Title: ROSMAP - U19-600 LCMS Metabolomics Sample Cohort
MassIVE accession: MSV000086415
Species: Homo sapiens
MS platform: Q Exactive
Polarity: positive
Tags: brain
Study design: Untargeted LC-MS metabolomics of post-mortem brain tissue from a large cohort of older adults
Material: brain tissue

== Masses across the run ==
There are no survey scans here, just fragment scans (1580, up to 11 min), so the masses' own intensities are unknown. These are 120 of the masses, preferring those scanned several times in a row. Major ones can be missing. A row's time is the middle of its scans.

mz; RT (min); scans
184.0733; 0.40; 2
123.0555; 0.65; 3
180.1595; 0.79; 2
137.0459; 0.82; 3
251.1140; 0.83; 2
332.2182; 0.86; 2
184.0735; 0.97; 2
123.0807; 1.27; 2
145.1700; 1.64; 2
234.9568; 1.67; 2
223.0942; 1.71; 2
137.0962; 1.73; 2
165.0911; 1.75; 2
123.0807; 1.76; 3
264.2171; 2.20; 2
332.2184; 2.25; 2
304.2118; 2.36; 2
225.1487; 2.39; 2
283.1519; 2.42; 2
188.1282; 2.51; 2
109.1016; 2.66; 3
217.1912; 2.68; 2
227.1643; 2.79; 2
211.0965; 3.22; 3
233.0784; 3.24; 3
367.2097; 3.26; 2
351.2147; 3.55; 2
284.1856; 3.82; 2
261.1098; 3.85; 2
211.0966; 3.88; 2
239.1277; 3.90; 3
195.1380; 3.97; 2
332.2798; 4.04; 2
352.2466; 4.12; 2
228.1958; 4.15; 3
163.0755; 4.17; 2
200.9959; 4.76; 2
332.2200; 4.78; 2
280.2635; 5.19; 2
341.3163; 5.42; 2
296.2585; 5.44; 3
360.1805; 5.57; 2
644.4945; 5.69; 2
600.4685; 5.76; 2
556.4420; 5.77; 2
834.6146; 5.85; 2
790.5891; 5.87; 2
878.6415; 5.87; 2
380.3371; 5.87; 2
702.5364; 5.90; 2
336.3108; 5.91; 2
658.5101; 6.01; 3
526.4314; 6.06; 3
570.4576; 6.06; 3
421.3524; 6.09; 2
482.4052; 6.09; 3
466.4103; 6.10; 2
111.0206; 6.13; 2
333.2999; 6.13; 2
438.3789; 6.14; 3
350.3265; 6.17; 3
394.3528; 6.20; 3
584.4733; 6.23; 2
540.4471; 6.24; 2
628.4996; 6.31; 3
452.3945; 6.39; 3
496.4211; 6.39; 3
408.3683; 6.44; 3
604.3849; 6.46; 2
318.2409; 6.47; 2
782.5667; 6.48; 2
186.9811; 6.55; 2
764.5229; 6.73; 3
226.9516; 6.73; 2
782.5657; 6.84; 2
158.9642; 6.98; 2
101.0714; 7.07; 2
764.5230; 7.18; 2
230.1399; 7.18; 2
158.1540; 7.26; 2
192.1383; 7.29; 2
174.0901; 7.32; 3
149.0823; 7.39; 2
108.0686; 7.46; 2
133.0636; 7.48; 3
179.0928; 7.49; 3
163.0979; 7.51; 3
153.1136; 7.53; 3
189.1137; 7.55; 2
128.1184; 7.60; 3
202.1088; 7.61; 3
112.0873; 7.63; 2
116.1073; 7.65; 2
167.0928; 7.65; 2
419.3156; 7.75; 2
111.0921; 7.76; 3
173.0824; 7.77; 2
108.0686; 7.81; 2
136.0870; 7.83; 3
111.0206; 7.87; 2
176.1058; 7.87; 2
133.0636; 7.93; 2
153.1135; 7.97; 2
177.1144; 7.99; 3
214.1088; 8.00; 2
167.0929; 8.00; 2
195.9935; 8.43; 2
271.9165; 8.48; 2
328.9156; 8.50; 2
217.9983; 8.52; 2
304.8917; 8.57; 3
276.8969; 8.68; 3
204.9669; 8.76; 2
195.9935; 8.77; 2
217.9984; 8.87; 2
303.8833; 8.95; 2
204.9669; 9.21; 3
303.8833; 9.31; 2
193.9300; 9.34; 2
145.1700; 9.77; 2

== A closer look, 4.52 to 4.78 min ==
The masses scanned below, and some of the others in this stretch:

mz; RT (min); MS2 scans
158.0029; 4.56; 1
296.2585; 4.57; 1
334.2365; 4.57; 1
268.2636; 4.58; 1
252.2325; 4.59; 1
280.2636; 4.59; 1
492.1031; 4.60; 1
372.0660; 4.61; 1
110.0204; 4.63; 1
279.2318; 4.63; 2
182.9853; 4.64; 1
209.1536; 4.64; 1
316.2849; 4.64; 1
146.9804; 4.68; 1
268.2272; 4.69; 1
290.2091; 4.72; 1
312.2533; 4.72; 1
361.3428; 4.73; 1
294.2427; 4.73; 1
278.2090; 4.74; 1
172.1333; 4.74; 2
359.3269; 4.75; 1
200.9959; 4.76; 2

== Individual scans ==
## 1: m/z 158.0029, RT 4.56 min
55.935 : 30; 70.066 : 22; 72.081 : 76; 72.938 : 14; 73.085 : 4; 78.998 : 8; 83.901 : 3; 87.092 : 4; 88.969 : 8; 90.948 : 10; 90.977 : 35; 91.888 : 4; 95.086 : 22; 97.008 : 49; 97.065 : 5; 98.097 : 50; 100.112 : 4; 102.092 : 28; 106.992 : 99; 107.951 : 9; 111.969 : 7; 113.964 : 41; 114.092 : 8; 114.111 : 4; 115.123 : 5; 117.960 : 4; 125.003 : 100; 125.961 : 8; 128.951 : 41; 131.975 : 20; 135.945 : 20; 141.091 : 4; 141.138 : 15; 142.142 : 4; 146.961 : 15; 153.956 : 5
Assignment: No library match. No formula scored well.

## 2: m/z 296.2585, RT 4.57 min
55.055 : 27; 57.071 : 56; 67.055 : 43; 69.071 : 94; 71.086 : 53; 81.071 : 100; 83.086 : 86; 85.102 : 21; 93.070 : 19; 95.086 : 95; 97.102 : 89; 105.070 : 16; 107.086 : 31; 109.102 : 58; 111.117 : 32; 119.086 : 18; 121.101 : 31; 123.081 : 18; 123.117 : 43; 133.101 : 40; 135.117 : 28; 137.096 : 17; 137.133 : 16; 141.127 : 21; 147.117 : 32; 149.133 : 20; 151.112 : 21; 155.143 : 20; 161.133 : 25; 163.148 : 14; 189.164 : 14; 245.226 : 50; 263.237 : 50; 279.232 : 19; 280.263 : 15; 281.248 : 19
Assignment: Tentative composition C18H34NO2+.
Assigned peaks: m/z 163.148 C12H19+ | m/z 161.133 C12H17+ | m/z 155.143 C10H19O+ | m/z 151.112 C10H15O+ | m/z 149.133 C11H17+ | m/z 147.117 C11H15+ | m/z 141.127 C9H17O+ | m/z 137.133 C10H17+ | m/z 137.096 C9H13O+ | m/z 135.117 C10H15+ | m/z 133.101 C10H13+ | m/z 123.117 C9H15+ | m/z 123.081 C8H11O+ | m/z 121.101 C9H13+ | m/z 119.086 C9H11+ | m/z 111.117 C8H15+ | m/z 109.102 C8H13+ | m/z 107.086 C8H11+ | m/z 105.070 C8H9+ | m/z 97.102 C7H13+ | m/z 95.086 C7H11+ | m/z 93.070 C7H9+ | m/z 85.102 C6H13+ | m/z 83.086 C6H11+ | m/z 81.071 C6H9+ | m/z 71.086 C5H11+ | m/z 69.071 C5H9+ | m/z 67.055 C5H7+ | m/z 57.071 C4H9+ | m/z 55.055 C4H7+

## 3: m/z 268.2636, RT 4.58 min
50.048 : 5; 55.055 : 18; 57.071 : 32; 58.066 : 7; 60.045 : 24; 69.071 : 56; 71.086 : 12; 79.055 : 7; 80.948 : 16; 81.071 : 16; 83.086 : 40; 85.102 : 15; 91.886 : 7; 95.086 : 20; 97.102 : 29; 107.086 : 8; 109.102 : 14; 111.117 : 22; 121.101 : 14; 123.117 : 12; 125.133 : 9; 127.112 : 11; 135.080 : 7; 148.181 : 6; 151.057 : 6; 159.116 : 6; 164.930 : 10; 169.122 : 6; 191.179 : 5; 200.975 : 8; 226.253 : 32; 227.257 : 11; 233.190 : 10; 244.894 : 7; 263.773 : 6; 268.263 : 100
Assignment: Ion formula C17H34NO+; adduct and structure open.
Assigned peaks: m/z 268.263 precursor | m/z 226.253 C15H32N+ | m/z 127.112 C8H15O+ | m/z 125.133 C9H17+ | m/z 123.117 C9H15+ | m/z 121.101 C9H13+ | m/z 111.117 C8H15+ | m/z 109.102 C8H13+ | m/z 107.086 C8H11+ | m/z 97.102 C7H13+ | m/z 95.086 C7H11+ | m/z 85.102 C6H13+ | m/z 83.086 C6H11+ | m/z 81.071 C6H9+ | m/z 79.055 C6H7+ | m/z 71.086 C5H11+ | m/z 69.071 C5H9+ | m/z 60.045 C2H6NO+ | m/z 58.066 C3H8N+ | m/z 57.071 C4H9+ | m/z 55.055 C4H7+
Chance of each structure for C17H33NO [M+H]+: N-[(E)-pentadec-2-enyl]acetamide, CCCCCCCCCCCCC=CCNC(C)=O 10% | not listed 90%

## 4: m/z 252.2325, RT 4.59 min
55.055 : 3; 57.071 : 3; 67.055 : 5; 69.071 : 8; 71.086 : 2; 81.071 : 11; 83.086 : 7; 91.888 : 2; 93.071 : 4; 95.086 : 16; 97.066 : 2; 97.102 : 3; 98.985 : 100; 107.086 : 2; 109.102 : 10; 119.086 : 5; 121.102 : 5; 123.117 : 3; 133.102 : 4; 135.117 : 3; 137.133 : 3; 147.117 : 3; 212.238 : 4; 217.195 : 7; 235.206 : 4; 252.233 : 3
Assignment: Tentative composition C16H30NO+. Some main peaks are unassigned, so the spectrum may be mixed.

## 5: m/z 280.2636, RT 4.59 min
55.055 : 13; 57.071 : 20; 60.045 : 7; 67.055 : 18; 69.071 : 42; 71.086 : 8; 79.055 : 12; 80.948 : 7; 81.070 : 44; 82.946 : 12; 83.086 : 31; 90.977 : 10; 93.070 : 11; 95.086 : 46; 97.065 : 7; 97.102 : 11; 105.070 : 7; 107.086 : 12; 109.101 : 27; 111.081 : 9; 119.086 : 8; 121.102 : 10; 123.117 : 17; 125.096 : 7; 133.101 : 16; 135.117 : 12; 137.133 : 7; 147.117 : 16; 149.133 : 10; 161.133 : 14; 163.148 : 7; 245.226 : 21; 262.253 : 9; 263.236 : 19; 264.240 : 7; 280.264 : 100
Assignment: A weak lead: FA 18:2 amide, C18H33NO, [M+H]+.
Assigned peaks: m/z 280.264 precursor | m/z 245.226 C18H29+ | m/z 149.133 C11H17+ | m/z 147.117 C11H15+ | m/z 137.133 C10H17+ | m/z 135.117 C10H15+ | m/z 133.101 C10H13+ | m/z 125.096 C8H13O+ | m/z 123.117 C9H15+ | m/z 121.102 C9H13+ | m/z 119.086 C9H11+ | m/z 111.081 C7H11O+ | m/z 109.101 C8H13+ | m/z 107.086 C8H11+ | m/z 105.070 C8H9+ | m/z 97.102 C7H13+ | m/z 97.065 C6H9O+ | m/z 95.086 C7H11+ | m/z 93.070 C7H9+ | m/z 83.086 C6H11+ | m/z 81.070 C6H9+ | m/z 79.055 C6H7+ | m/z 71.086 C5H11+ | m/z 69.071 C5H9+ | m/z 67.055 C5H7+ | m/z 60.045 C2H6NO+ | m/z 57.071 C4H9+ | m/z 55.055 C4H7+

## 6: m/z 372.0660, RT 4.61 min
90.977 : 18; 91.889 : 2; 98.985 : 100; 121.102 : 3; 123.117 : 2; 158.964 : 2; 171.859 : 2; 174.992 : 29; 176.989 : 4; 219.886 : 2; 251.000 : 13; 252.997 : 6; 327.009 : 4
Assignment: Likely inorganic or metal-containing ion. A better scan would help confirm this.

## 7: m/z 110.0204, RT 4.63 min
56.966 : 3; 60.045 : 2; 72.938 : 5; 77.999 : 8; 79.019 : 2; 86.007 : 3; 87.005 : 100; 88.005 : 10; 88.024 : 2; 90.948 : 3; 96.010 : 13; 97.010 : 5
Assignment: Likely inorganic or metal-containing ion. A better scan would help confirm this.

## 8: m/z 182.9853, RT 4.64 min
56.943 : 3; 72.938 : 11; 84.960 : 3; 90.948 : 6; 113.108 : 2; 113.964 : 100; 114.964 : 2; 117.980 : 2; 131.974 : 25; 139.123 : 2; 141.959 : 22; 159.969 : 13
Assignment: Likely inorganic or metal-containing ion.

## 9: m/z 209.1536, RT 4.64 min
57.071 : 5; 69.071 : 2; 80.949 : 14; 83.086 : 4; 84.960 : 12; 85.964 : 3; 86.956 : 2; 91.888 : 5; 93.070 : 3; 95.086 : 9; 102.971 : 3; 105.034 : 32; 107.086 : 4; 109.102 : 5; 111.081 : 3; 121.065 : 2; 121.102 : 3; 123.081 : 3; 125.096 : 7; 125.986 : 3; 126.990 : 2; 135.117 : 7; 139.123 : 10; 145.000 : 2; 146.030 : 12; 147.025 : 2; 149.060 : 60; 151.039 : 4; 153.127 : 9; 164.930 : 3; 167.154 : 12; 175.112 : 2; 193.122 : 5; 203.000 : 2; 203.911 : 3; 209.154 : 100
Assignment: Tentative composition C13H21O2+.

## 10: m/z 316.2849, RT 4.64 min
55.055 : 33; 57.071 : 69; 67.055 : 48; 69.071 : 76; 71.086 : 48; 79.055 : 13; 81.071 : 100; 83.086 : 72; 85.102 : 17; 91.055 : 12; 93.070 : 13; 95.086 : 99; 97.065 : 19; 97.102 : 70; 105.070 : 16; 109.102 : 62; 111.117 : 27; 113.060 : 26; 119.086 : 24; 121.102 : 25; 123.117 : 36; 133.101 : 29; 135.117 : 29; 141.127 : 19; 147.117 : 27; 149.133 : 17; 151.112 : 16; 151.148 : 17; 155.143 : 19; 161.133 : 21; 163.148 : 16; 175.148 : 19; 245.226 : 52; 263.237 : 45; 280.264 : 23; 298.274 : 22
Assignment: Ion formula C18H38NO3+; adduct and structure open.
Assigned peaks: m/z 298.274 C18H36NO2+ | m/z 280.264 C18H34NO+ | m/z 263.237 C18H31O+ | m/z 245.226 C18H29+ | m/z 163.148 C12H19+ | m/z 161.133 C12H17+ | m/z 155.143 C10H19O+ | m/z 151.148 C11H19+ | m/z 151.112 C10H15O+ | m/z 149.133 C11H17+ | m/z 147.117 C11H15+ | m/z 141.127 C9H17O+ | m/z 135.117 C10H15+ | m/z 133.101 C10H13+ | m/z 123.117 C9H15+ | m/z 121.102 C9H13+ | m/z 119.086 C9H11+ | m/z 113.060 C6H9O2+ | m/z 111.117 C8H15+ | m/z 109.102 C8H13+ | m/z 105.070 C8H9+ | m/z 97.102 C7H13+ | m/z 97.065 C6H9O+ | m/z 95.086 C7H11+ | m/z 93.070 C7H9+ | m/z 91.055 C7H7+ | m/z 85.102 C6H13+ | m/z 83.086 C6H11+ | m/z 81.071 C6H9+ | m/z 79.055 C6H7+ | m/z 71.086 C5H11+ | m/z 69.071 C5H9+ | m/z 67.055 C5H7+ | m/z 57.071 C4H9+ | m/z 55.055 C4H7+

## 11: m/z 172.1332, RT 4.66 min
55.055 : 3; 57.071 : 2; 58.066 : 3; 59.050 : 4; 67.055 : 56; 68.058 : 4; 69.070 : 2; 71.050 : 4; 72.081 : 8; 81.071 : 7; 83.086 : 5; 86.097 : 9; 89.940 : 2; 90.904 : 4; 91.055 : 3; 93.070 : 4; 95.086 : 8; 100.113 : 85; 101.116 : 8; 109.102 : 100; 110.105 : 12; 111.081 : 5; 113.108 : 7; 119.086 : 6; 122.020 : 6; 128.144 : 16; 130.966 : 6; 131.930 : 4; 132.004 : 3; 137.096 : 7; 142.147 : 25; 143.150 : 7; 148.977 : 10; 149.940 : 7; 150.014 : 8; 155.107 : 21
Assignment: Ion formula C9H18NO2+; adduct and structure open.
Assigned peaks: m/z 155.107 C9H15O2+ | m/z 137.096 C9H13O+ | m/z 119.086 C9H11+ | m/z 111.081 C7H11O+ | m/z 109.102 C8H13+ | m/z 95.086 C7H11+ | m/z 83.086 C6H11+ | m/z 81.071 C6H9+ | m/z 67.055 C5H7+ | m/z 59.050 C3H7O+

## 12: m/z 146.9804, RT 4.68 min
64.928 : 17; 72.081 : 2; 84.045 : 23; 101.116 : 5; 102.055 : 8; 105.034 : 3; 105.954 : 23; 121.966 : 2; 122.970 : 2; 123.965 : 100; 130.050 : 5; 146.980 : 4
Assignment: Likely inorganic or metal-containing ion.

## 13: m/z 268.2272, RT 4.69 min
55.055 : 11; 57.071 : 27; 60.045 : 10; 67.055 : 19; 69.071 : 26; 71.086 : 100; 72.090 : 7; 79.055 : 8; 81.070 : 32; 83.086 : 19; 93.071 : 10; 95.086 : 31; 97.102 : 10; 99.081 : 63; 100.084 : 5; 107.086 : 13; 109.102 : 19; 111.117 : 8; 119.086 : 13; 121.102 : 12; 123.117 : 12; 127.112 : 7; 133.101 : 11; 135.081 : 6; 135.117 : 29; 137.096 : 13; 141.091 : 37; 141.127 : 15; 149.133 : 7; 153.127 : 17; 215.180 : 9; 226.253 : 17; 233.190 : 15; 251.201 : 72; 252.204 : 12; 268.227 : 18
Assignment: Ion formula C16H30NO2+; adduct and structure open.
Assigned peaks: m/z 268.227 precursor | m/z 251.201 C16H27O2+ | m/z 233.190 C16H25O+ | m/z 215.180 C16H23+ | m/z 153.127 C10H17O+ | m/z 149.133 C11H17+ | m/z 141.127 C9H17O+ | m/z 141.091 C8H13O2+ | m/z 137.096 C9H13O+ | m/z 135.117 C10H15+ | m/z 135.081 C9H11O+ | m/z 133.101 C10H13+ | m/z 127.112 C8H15O+ | m/z 123.117 C9H15+ | m/z 121.102 C9H13+ | m/z 119.086 C9H11+ | m/z 111.117 C8H15+ | m/z 109.102 C8H13+ | m/z 107.086 C8H11+ | m/z 99.081 C6H11O+ | m/z 97.102 C7H13+ | m/z 95.086 C7H11+ | m/z 93.071 C7H9+ | m/z 83.086 C6H11+ | m/z 81.070 C6H9+ | m/z 79.055 C6H7+ | m/z 71.086 C5H11+ | m/z 69.071 C5H9+ | m/z 67.055 C5H7+ | m/z 60.045 C2H6NO+ | m/z 57.071 C4H9+ | m/z 55.055 C4H7+

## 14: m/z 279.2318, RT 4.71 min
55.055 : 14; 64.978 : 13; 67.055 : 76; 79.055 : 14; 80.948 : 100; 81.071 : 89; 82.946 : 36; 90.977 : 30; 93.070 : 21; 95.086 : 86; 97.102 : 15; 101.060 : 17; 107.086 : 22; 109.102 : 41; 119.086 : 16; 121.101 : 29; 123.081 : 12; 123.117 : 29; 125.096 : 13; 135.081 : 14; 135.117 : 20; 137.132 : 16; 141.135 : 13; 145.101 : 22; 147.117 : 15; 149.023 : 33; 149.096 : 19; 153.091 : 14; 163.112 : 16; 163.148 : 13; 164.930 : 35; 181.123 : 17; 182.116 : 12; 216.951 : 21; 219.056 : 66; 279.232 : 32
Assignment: Ion formula C18H31O2+; adduct and structure open. Likely class: Fatty Acyls.
Assigned peaks: m/z 279.232 precursor | m/z 181.123 C11H17O2+ | m/z 163.148 C12H19+ | m/z 163.112 C11H15O+ | m/z 153.091 C9H13O2+ | m/z 149.096 C10H13O+ | m/z 147.117 C11H15+ | m/z 145.101 C11H13+ | m/z 135.117 C10H15+ | m/z 135.081 C9H11O+ | m/z 125.096 C8H13O+ | m/z 123.117 C9H15+ | m/z 123.081 C8H11O+ | m/z 121.101 C9H13+ | m/z 119.086 C9H11+ | m/z 109.102 C8H13+ | m/z 107.086 C8H11+ | m/z 101.060 C5H9O2+ | m/z 97.102 C7H13+ | m/z 95.086 C7H11+ | m/z 93.070 C7H9+ | m/z 81.071 C6H9+ | m/z 79.055 C6H7+ | m/z 67.055 C5H7+ | m/z 55.055 C4H7+

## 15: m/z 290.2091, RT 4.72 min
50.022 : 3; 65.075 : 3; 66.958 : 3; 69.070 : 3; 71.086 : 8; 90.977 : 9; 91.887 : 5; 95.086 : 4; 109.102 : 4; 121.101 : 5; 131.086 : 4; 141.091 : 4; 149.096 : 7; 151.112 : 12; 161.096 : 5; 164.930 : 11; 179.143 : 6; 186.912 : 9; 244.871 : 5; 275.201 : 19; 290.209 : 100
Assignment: Tentative composition C16H29NNaO2+. A better scan would help confirm this.

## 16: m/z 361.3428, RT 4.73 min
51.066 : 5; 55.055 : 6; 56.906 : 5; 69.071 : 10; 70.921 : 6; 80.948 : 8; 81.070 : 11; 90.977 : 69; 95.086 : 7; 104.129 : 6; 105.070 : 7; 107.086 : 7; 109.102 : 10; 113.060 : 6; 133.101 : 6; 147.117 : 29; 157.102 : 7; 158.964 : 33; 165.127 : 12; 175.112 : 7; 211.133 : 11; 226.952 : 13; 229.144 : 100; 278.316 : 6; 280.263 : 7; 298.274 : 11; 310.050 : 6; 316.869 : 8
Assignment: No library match. No formula scored well. By mass alone: 157.102 C12H13+, 133.101 C10H13+, 113.060 C6H9O2+, 109.102 C8H13+, 107.086 C8H11+, 105.070 C8H9+, 95.086 C7H11+, 81.070 C6H9+.

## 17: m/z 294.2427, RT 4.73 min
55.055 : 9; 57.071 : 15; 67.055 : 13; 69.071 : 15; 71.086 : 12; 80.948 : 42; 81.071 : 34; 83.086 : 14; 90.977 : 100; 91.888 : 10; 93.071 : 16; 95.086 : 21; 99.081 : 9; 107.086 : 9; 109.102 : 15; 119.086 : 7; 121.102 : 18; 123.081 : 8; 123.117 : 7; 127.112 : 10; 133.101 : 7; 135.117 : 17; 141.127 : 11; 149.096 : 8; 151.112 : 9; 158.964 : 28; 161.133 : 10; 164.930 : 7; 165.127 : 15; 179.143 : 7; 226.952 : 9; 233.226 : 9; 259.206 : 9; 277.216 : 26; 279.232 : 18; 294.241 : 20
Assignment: Tentative composition C18H32NO2+.
Assigned peaks: m/z 294.241 precursor | m/z 277.216 C18H29O2+ | m/z 259.206 C18H27O+ | m/z 179.143 C12H19O+ | m/z 165.127 C11H17O+ | m/z 161.133 C12H17+ | m/z 151.112 C10H15O+ | m/z 149.096 C10H13O+ | m/z 141.127 C9H17O+ | m/z 135.117 C10H15+ | m/z 133.101 C10H13+ | m/z 127.112 C8H15O+ | m/z 123.117 C9H15+ | m/z 123.081 C8H11O+ | m/z 121.102 C9H13+ | m/z 119.086 C9H11+ | m/z 109.102 C8H13+ | m/z 107.086 C8H11+ | m/z 99.081 C6H11O+ | m/z 95.086 C7H11+ | m/z 93.071 C7H9+ | m/z 83.086 C6H11+ | m/z 81.071 C6H9+ | m/z 71.086 C5H11+ | m/z 69.071 C5H9+ | m/z 67.055 C5H7+ | m/z 57.071 C4H9+ | m/z 55.055 C4H7+

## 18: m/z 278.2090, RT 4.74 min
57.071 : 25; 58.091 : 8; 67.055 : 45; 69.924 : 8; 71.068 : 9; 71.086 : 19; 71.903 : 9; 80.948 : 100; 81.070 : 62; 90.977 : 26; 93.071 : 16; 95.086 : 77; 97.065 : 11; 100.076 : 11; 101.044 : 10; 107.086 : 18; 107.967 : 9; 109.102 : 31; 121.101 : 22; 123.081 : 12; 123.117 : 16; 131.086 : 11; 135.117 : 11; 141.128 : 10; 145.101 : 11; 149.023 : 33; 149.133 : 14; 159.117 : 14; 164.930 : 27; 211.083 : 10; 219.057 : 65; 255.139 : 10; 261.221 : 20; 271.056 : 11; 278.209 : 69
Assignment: Ion formula C15H29NNaO2+; adduct and structure open. This ion alone may not settle the call.
Assigned peaks: m/z 278.209 precursor | m/z 159.117 C12H15+ | m/z 149.133 C11H17+ | m/z 145.101 C11H13+ | m/z 141.128 C9H17O+ | m/z 135.117 C10H15+ | m/z 131.086 C10H11+ | m/z 123.117 C9H15+ | m/z 123.081 C8H11O+ | m/z 121.101 C9H13+ | m/z 109.102 C8H13+ | m/z 107.086 C8H11+ | m/z 100.076 C5H10NO+ | m/z 97.065 C6H9O+ | m/z 95.086 C7H11+ | m/z 93.071 C7H9+ | m/z 81.070 C6H9+ | m/z 71.086 C5H11+ | m/z 67.055 C5H7+ | m/z 57.071 C4H9+

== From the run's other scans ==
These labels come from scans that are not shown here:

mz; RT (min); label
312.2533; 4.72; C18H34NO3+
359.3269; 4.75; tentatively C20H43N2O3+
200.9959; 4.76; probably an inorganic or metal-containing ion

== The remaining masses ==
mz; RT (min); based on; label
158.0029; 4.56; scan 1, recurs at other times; unknown (perhaps background, or a peak's tail)
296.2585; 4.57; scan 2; tentatively C18H34NO2+
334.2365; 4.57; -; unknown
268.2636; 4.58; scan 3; C17H34NO+
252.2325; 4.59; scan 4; tentatively C16H30NO+ (the spectrum may be mixed)
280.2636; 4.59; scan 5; tentatively FA 18:2 amide, C18H33NO [M+H]+
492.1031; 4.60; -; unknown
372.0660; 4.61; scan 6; probably an inorganic or metal-containing ion
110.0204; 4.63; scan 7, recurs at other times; probably an inorganic or metal-containing ion (perhaps background, or a peak's tail)
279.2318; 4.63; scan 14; C18H31O2+
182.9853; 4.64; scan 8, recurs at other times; probably an inorganic or metal-containing ion (perhaps background, or a peak's tail)
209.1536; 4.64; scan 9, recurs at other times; tentatively C13H21O2+ (perhaps background, or a peak's tail)
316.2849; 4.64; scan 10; C18H38NO3+
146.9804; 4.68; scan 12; probably an inorganic or metal-containing ion
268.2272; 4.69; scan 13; C16H30NO2+
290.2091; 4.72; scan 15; tentatively C16H29NNaO2+
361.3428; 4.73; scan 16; unknown
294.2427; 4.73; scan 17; tentatively C18H32NO2+
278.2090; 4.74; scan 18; probably C15H29NNaO2+
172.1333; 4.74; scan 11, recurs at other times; C9H18NO2+ (perhaps background, or a peak's tail)